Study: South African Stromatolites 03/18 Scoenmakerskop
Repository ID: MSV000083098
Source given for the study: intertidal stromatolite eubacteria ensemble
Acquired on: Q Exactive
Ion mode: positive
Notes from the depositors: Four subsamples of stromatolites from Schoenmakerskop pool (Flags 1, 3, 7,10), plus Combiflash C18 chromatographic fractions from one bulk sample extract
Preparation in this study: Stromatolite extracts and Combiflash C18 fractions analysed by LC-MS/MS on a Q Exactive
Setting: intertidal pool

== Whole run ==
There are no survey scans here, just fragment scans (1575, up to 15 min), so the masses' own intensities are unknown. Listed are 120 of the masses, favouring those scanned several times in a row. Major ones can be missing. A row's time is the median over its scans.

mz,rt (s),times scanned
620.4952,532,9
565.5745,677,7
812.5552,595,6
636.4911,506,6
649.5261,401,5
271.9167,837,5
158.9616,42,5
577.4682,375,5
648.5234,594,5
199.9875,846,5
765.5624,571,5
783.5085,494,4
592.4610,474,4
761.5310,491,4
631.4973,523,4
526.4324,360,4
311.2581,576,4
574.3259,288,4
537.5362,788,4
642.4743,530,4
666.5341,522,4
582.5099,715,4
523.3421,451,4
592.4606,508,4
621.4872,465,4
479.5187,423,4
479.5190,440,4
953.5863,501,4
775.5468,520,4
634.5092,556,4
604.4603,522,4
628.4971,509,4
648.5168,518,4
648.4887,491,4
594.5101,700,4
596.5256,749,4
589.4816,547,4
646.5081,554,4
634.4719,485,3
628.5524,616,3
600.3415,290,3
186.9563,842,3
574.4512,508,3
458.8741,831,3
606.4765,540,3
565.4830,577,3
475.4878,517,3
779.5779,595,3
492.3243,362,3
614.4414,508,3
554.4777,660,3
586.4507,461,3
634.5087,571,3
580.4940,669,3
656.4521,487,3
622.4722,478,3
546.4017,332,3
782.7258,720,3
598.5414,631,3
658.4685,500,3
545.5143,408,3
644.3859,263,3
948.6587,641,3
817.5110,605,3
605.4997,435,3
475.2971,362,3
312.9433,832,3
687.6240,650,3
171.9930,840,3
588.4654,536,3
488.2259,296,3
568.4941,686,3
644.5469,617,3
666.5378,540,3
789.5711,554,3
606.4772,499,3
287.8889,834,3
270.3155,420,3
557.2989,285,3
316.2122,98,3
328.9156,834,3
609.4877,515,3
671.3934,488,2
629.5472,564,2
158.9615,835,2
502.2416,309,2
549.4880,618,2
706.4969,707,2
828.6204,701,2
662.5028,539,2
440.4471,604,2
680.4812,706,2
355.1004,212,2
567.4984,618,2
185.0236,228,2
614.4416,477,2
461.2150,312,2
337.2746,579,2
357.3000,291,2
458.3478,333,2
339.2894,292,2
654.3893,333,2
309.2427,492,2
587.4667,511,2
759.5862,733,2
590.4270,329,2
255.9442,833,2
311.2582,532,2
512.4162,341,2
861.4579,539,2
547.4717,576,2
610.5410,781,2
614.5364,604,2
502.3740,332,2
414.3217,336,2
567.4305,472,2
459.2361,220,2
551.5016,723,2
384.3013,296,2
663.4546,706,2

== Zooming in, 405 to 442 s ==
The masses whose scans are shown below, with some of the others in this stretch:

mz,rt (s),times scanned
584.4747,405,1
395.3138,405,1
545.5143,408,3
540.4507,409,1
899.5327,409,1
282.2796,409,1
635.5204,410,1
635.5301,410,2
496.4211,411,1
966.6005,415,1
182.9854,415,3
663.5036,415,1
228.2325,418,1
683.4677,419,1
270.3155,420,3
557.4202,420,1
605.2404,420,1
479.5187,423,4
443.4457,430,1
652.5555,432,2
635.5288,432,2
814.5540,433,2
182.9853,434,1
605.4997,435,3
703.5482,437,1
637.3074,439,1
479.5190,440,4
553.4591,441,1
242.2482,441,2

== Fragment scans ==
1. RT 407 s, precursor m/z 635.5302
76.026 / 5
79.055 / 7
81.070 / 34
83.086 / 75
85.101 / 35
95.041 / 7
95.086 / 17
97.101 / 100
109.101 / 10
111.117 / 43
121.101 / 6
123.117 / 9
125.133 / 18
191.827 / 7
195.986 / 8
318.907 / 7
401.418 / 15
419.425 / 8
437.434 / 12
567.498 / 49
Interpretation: Small ions: 125.133 C9H17+, 111.117 C8H15+, 109.101 C8H13+, 97.101 C7H13+, 95.086 C7H11+, 85.101 C6H13+, 83.086 C6H11+, 81.070 C6H9+, 79.055 C6H7+.

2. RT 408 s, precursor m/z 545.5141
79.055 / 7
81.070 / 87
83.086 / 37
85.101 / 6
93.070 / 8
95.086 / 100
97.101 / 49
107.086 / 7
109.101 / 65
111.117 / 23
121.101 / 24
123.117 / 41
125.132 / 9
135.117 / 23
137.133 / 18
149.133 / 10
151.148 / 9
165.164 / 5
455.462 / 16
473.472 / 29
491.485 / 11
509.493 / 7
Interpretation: C33H69O5+; most likely C33H68O5 as [M+H]+. No structure assigned.
Assigned peaks:
  m/z 79.055 C6H7+
  m/z 81.070 C6H9+
  m/z 83.086 C6H11+
  m/z 85.101 C6H13+
  m/z 93.070 C7H9+
  m/z 95.086 C7H11+
  m/z 97.101 C7H13+
  m/z 107.086 C8H11+
  m/z 109.101 C8H13+
  m/z 111.117 C8H15+
  m/z 125.132 C9H17+
  m/z 135.117 C10H15+
  m/z 137.133 C10H17+
  m/z 149.133 C11H17+
  m/z 151.148 C11H19+
  m/z 165.164 C12H21+
  m/z 455.462 C33H59+
  m/z 473.472 C33H61O+
  m/z 509.493 C33H65O3+ loss of 2 H2O

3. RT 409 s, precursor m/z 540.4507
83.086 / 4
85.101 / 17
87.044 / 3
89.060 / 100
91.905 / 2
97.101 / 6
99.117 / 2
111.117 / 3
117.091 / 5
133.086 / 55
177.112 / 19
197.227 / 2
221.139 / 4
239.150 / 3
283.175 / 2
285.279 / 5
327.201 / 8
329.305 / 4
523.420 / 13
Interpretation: Small ions: 133.086 C6H13O3+, 97.101 C7H13+, 89.060 C4H9O2+, 85.101 C6H13+.

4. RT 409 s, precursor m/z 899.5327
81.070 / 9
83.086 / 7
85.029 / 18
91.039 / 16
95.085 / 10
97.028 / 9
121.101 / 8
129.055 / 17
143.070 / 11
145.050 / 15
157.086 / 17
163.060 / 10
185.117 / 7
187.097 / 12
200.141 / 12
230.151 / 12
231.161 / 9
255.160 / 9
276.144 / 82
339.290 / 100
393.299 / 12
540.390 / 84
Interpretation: Small ions: 163.060 C6H11O5+, 157.086 C8H13O3+, 145.050 C6H9O4+, 143.070 C7H11O3+, 129.055 C6H9O3+, 97.028 C5H5O2+, 95.085 C7H11+, 91.039 C3H7O3+, 85.029 C4H5O2+, 83.086 C6H11+, 81.070 C6H9+.

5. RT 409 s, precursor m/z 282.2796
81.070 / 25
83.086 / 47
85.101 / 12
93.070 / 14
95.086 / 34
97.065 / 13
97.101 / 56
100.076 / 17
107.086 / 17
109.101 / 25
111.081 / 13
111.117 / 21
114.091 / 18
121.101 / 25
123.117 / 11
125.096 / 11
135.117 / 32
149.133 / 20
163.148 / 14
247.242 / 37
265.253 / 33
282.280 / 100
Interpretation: A weak lead: FA 18:1 amide, C18H35NO, [M+H]+.
Assigned peaks:
  m/z 81.070 C6H9+
  m/z 83.086 C6H11+ loss of C12H25NO
  m/z 85.101 C6H13+ loss of C12H23NO
  m/z 93.070 C7H9+
  m/z 95.086 C7H11+ loss of C11H25NO
  m/z 97.065 C6H9O+ loss of C12H27N
  m/z 97.101 C7H13+ loss of C11H23NO
  m/z 100.076 C5H10NO+ loss of C13H26
  m/z 107.086 C8H11+
  m/z 109.101 C8H13+ loss of C10H23NO
  m/z 111.081 C7H11O+ loss of C11H25N
  m/z 111.117 C8H15+ loss of C10H21NO
  m/z 114.091 C6H12NO+ loss of C12H24
  m/z 125.096 C8H13O+ loss of C10H23N
  m/z 135.117 C10H15+
  m/z 149.133 C11H17+
  m/z 247.242 C18H31+ loss of H2O + NH3
  m/z 265.253 C18H33O+ loss of NH3
  m/z 282.280 C18H36NO+ (precursor)

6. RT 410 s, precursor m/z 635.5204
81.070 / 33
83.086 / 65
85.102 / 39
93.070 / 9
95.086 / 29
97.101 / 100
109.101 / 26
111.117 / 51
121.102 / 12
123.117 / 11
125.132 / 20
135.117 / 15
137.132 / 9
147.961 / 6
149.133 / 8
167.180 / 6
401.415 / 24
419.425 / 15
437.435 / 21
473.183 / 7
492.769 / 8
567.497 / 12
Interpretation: Small ions: 167.180 C12H23+, 149.133 C11H17+, 135.117 C10H15+, 125.132 C9H17+, 111.117 C8H15+, 109.101 C8H13+, 97.101 C7H13+, 95.086 C7H11+, 93.070 C7H9+, 85.102 C6H13+, 83.086 C6H11+, 81.070 C6H9+.

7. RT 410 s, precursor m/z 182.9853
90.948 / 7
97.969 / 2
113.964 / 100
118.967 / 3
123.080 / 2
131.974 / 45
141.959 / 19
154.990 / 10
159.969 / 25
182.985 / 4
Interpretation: Likely inorganic or metal-containing ion.

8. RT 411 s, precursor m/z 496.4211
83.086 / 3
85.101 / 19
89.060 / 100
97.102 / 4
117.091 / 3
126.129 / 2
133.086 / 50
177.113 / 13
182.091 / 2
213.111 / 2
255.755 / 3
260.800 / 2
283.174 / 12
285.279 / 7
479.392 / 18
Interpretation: C26H58NO7+; most likely C26H54O7 as [M+NH4]+. No structure assigned. Class: Organooxygen compounds.
Assigned peaks:
  m/z 85.101 C6H13+
  m/z 283.174 C12H27O7+
Possible structures for C26H54O7 [M+NH4]+ (probability):
  3,6,9,12,15,18-Hexaoxadotriacontan-1-ol, CCCCCCCCCCCCCCOCCOCCOCCOCCOCCOCCO: 57%
  not listed: 43%

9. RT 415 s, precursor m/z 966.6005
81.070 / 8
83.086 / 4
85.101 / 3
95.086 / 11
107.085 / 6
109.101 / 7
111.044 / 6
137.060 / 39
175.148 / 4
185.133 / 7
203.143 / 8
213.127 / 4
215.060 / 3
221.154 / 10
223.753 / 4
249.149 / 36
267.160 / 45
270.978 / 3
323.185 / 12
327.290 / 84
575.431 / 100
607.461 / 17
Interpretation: Small ions: 111.044 C6H7O2+, 109.101 C8H13+, 107.085 C8H11+, 95.086 C7H11+, 81.070 C6H9+.

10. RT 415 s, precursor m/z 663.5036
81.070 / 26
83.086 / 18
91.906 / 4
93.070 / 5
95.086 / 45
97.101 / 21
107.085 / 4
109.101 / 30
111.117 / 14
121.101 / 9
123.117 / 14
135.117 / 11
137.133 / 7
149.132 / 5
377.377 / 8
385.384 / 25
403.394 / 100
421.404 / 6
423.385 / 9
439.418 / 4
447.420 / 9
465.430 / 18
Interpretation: C36H71O10+; most likely C36H70O10 as [M+H]+. No structure assigned.
Assigned peaks:
  m/z 81.070 C6H9+
  m/z 83.086 C6H11+
  m/z 93.070 C7H9+
  m/z 95.086 C7H11+
  m/z 97.101 C7H13+
  m/z 107.085 C8H11+
  m/z 109.101 C8H13+
  m/z 111.117 C8H15+
  m/z 135.117 C10H15+
  m/z 137.133 C10H17+
  m/z 149.132 C11H17+
  m/z 377.377 C26H49O+
  m/z 421.404 C28H53O2+
  m/z 423.385 C27H51O3+
  m/z 465.430 C30H57O3+ loss of C6H14O7

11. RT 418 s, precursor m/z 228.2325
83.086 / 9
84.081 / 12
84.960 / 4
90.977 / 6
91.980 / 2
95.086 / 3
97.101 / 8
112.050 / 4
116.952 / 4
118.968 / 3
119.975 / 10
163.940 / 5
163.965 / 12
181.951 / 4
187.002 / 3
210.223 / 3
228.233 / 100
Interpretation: Ion formula probably C14H30NO+.

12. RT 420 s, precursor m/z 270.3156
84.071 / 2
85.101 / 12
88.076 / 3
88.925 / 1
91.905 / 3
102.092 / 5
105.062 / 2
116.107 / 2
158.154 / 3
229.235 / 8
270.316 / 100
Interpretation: The ion is C18H40N+.

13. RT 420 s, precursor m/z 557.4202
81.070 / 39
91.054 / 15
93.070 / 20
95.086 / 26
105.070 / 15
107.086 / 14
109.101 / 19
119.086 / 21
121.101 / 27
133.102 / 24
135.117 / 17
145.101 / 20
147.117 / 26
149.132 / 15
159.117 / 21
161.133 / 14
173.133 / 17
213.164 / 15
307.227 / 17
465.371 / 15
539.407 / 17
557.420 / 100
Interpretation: The ion is C35H57O5+.
Assigned peaks:
  m/z 81.070 C6H9+
  m/z 91.054 C7H7+
  m/z 93.070 C7H9+
  m/z 95.086 C7H11+
  m/z 105.070 C8H9+
  m/z 107.086 C8H11+
  m/z 109.101 C8H13+
  m/z 119.086 C9H11+
  m/z 133.102 C10H13+
  m/z 135.117 C10H15+
  m/z 145.101 C11H13+
  m/z 147.117 C11H15+
  m/z 149.132 C11H17+
  m/z 159.117 C12H15+
  m/z 161.133 C12H17+
  m/z 173.133 C13H17+
  m/z 213.164 C16H21+
  m/z 307.227 C19H31O3+
  m/z 465.371 C32H49O2+ loss of C3H8O3
  m/z 557.420 C35H57O5+ (precursor)

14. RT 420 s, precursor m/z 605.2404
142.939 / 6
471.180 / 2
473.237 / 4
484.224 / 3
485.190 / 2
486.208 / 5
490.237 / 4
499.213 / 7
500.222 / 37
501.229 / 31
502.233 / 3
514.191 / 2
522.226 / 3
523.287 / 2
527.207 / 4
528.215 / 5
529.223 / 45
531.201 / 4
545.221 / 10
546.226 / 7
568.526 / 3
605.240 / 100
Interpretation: C35H33N4O6+; most likely C35H32N4O6 as [M+H]+. No structure assigned.
Assigned peaks:
  m/z 471.180 C29H27O6+ loss of C6H6N4
  m/z 484.224 C29H30N3O4+ loss of C6H3NO2
  m/z 486.208 C33H28NO3+ loss of C2H5N3O3
  m/z 500.222 C34H30NO3+ loss of CH3N3O3
  m/z 527.207 C33H27N4O3+ loss of C2H6O3
  m/z 528.215 C30H30N3O6+ loss of C5H3N
  m/z 529.223 C33H29N4O3+ loss of C2H4O3
  m/z 531.201 C32H27N4O4+ loss of C3H6O2
  m/z 546.226 C33H30N4O4+•
  m/z 605.240 C35H33N4O6+ (precursor)

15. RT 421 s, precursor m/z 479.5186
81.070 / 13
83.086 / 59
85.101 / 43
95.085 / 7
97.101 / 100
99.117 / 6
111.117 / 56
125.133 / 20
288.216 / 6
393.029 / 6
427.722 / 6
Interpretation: C33H67O+; most likely C33H66O as [M+H]+. No structure assigned.
Assigned peaks:
  m/z 81.070 C6H9+
  m/z 83.086 C6H11+
  m/z 85.101 C6H13+
  m/z 95.085 C7H11+
  m/z 97.101 C7H13+
  m/z 99.117 C7H15+
  m/z 111.117 C8H15+
  m/z 125.133 C9H17+

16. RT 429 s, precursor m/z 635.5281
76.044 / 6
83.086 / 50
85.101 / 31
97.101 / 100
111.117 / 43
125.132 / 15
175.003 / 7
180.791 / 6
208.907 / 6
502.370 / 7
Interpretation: Formula candidates: C36H75O6S+ 0.39. Small ions: 125.132 C9H17+, 111.117 C8H15+, 97.101 C7H13+, 85.101 C6H13+, 83.086 C6H11+.

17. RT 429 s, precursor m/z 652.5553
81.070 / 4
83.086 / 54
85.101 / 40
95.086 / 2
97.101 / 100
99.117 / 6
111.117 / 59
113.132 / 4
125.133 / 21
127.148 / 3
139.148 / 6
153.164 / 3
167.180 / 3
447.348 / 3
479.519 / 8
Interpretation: Small ions: 139.148 C10H19+, 125.133 C9H17+, 111.117 C8H15+, 99.117 C7H15+, 97.101 C7H13+, 85.101 C6H13+, 83.086 C6H11+.

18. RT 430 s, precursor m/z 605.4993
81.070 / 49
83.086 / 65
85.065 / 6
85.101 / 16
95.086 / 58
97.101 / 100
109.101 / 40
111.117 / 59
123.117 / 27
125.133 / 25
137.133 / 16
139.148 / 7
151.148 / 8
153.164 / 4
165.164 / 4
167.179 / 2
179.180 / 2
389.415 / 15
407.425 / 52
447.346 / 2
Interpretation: [M+H]+ of C34H68O8; a weak lead is CC(O)CCCCCCCCCCCCCCCCCCCCCCCC(O)CCOC1OC(CO)C(O)C(O)C1O or something close to it. Class: Fatty Acyls.
Assigned peaks:
  m/z 81.070 C6H9+
  m/z 83.086 C6H11+
  m/z 85.065 C5H9O+
  m/z 85.101 C6H13+
  m/z 95.086 C7H11+
  m/z 97.101 C7H13+
  m/z 109.101 C8H13+
  m/z 111.117 C8H15+
  m/z 125.133 C9H17+
  m/z 137.133 C10H17+
  m/z 139.148 C10H19+
  m/z 151.148 C11H19+
  m/z 165.164 C12H21+
  m/z 407.425 C28H55O+ loss of C6H14O7

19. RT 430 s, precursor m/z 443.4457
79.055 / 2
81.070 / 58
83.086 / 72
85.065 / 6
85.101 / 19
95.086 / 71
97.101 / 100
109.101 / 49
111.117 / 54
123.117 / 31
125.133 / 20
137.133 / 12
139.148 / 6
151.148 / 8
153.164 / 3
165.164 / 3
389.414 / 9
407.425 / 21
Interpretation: C28H59O3+; most likely C28H58O3 as [M+H]+. No structure assigned. Class: Fatty Acyls.
Assigned peaks:
  m/z 81.070 C6H9+
  m/z 83.086 C6H11+
  m/z 85.065 C5H9O+
  m/z 85.101 C6H13+
  m/z 95.086 C7H11+
  m/z 97.101 C7H13+
  m/z 109.101 C8H13+
  m/z 111.117 C8H15+
  m/z 125.133 C9H17+
  m/z 137.133 C10H17+
  m/z 139.148 C10H19+
  m/z 151.148 C11H19+
  m/z 389.414 C28H53+ loss of 3 H2O
  m/z 407.425 C28H55O+ loss of 2 H2O
Possible structures for C28H58O3 [M+H]+ (probability):
  octacosane-1,10,28-triol, OCCCCCCCCCCCCCCCCCCC(O)CCCCCCCCCO: 17%
  octacosane-1,3,27-triol, CC(O)CCCCCCCCCCCCCCCCCCCCCCCC(O)CCO: 6%
  not listed: 77%

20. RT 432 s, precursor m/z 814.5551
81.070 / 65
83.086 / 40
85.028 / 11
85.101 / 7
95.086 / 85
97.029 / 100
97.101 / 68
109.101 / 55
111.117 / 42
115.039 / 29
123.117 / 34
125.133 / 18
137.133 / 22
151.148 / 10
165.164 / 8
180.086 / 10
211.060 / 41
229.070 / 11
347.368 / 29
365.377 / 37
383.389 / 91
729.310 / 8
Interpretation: Ion formula probably C42H82NNaO10P+. Another ion of the same compound would help confirm this.
Assigned peaks:
  m/z 81.070 C6H9+
  m/z 83.086 C6H11+
  m/z 85.028 C4H5O2+
  m/z 85.101 C6H13+
  m/z 95.086 C7H11+
  m/z 97.029 C5H5O2+
  m/z 97.101 C7H13+
  m/z 109.101 C8H13+
  m/z 111.117 C8H15+
  m/z 115.039 C5H7O3+
  m/z 125.133 C9H17+
  m/z 137.133 C10H17+
  m/z 151.148 C11H19+
  m/z 165.164 C12H21+
  m/z 180.086 C6H14NO5+
  m/z 211.060 C10H11O5+
  m/z 347.368 C25H47+
  m/z 365.377 C25H49O+
  m/z 383.389 C25H51O2+

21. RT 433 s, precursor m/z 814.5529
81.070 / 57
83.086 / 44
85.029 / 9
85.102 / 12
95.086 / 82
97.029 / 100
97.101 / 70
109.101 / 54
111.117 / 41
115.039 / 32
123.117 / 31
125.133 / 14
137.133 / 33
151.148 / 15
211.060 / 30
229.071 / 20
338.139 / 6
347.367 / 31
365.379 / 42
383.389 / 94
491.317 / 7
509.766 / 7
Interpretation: Small ions: 151.148 C11H19+, 137.133 C10H17+, 125.133 C9H17+, 115.039 C5H7O3+, 111.117 C8H15+, 109.101 C8H13+, 97.101 C7H13+, 97.029 C5H5O2+, 95.086 C7H11+, 85.102 C6H13+, 85.029 C4H5O2+, 83.086 C6H11+, 81.070 C6H9+.

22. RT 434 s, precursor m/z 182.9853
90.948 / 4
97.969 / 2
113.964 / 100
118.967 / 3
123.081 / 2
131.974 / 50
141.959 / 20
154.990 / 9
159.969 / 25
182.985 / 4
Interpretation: Likely inorganic or metal-containing ion.

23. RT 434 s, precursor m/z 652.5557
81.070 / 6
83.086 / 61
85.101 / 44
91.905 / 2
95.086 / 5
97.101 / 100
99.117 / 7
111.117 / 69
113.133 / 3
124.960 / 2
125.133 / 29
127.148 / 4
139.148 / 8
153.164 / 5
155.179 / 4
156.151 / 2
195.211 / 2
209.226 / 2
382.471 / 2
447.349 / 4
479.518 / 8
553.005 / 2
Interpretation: Small ions: 153.164 C11H21+, 139.148 C10H19+, 125.133 C9H17+, 111.117 C8H15+, 99.117 C7H15+, 97.101 C7H13+, 85.101 C6H13+, 83.086 C6H11+, 81.070 C6H9+.

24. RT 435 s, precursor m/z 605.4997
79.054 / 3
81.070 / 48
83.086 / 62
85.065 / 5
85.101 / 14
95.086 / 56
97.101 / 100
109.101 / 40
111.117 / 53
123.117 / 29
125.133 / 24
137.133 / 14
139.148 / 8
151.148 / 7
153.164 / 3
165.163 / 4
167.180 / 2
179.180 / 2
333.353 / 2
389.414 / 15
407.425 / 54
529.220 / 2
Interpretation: [M+H]+ of C34H68O8; a weak lead is CC(O)CCCCCCCCCCCCCCCCCCCCCCCC(O)CCOC1OC(CO)C(O)C(O)C1O or something close to it. Class: Fatty Acyls.
Assigned peaks:
  m/z 81.070 C6H9+
  m/z 83.086 C6H11+
  m/z 85.065 C5H9O+
  m/z 85.101 C6H13+
  m/z 95.086 C7H11+
  m/z 97.101 C7H13+
  m/z 109.101 C8H13+
  m/z 111.117 C8H15+
  m/z 125.133 C9H17+
  m/z 137.133 C10H17+
  m/z 139.148 C10H19+
  m/z 151.148 C11H19+
  m/z 407.425 C28H55O+ loss of C6H14O7

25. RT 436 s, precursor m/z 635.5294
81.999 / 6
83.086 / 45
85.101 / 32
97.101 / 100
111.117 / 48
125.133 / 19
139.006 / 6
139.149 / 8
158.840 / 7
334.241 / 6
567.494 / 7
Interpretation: Formula candidates: C45H67N2+ 0.11. Small ions: 139.149 C10H19+, 125.133 C9H17+, 111.117 C8H15+, 97.101 C7H13+, 85.101 C6H13+, 83.086 C6H11+.

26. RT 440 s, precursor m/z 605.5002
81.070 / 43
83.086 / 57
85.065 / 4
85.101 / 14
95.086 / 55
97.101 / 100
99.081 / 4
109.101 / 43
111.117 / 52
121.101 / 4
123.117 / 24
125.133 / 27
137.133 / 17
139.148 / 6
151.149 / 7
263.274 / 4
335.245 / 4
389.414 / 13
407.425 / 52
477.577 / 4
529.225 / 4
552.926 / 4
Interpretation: [M+H]+ of C34H68O8; a weak lead is CC(O)CCCCCCCCCCCCCCCCCCCCCCCC(O)CCOC1OC(CO)C(O)C(O)C1O or something close to it.
Assigned peaks:
  m/z 81.070 C6H9+
  m/z 83.086 C6H11+
  m/z 85.101 C6H13+
  m/z 95.086 C7H11+
  m/z 97.101 C7H13+
  m/z 109.101 C8H13+
  m/z 111.117 C8H15+
  m/z 125.133 C9H17+
  m/z 137.133 C10H17+
  m/z 139.148 C10H19+
  m/z 151.149 C11H19+
  m/z 335.245 C17H35O6+
  m/z 407.425 C28H55O+ loss of C6H14O7

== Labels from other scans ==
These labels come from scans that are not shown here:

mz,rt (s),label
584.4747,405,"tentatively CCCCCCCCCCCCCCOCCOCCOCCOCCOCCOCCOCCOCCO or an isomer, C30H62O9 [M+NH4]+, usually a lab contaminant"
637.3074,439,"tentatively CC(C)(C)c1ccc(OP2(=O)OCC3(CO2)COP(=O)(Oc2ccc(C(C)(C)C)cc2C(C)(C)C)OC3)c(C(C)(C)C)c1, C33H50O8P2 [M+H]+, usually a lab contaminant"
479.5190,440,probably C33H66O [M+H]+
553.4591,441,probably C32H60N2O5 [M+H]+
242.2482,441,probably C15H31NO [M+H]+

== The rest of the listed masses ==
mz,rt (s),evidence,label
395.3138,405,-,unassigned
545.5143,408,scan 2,probably C33H68O5 [M+H]+
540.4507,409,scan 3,unassigned
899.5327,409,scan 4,unassigned
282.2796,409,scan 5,"tentatively FA 18:1 amide, C18H35NO [M+H]+, usually a lab contaminant"
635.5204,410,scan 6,unassigned
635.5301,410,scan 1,unassigned
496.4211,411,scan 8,probably C26H54O7 [M+NH4]+
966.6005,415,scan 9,unassigned
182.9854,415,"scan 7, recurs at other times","probably an inorganic or metal-containing ion (perhaps background, or a peak's tail)"
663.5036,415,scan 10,probably C36H70O10 [M+H]+
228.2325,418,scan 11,tentatively C14H30NO+
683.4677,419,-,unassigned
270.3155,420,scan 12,probably C18H40N+
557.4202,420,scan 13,C35H57O5+
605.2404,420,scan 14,probably C35H32N4O6 [M+H]+
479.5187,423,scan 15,probably C33H66O [M+H]+
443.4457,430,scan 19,probably C28H58O3 [M+H]+
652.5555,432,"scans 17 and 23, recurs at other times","unassigned (perhaps background, or a peak's tail)"
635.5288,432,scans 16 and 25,unassigned
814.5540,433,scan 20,tentatively C42H82NNaO10P+
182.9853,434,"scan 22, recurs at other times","probably an inorganic or metal-containing ion (perhaps background, or a peak's tail)"
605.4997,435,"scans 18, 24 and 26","tentatively CC(O)CCCCCCCCCCCCCCCCCCCCCCCC(O)CCOC1OC(CO)C(O)C(O)C1O or an isomer, C34H68O8 [M+H]+"
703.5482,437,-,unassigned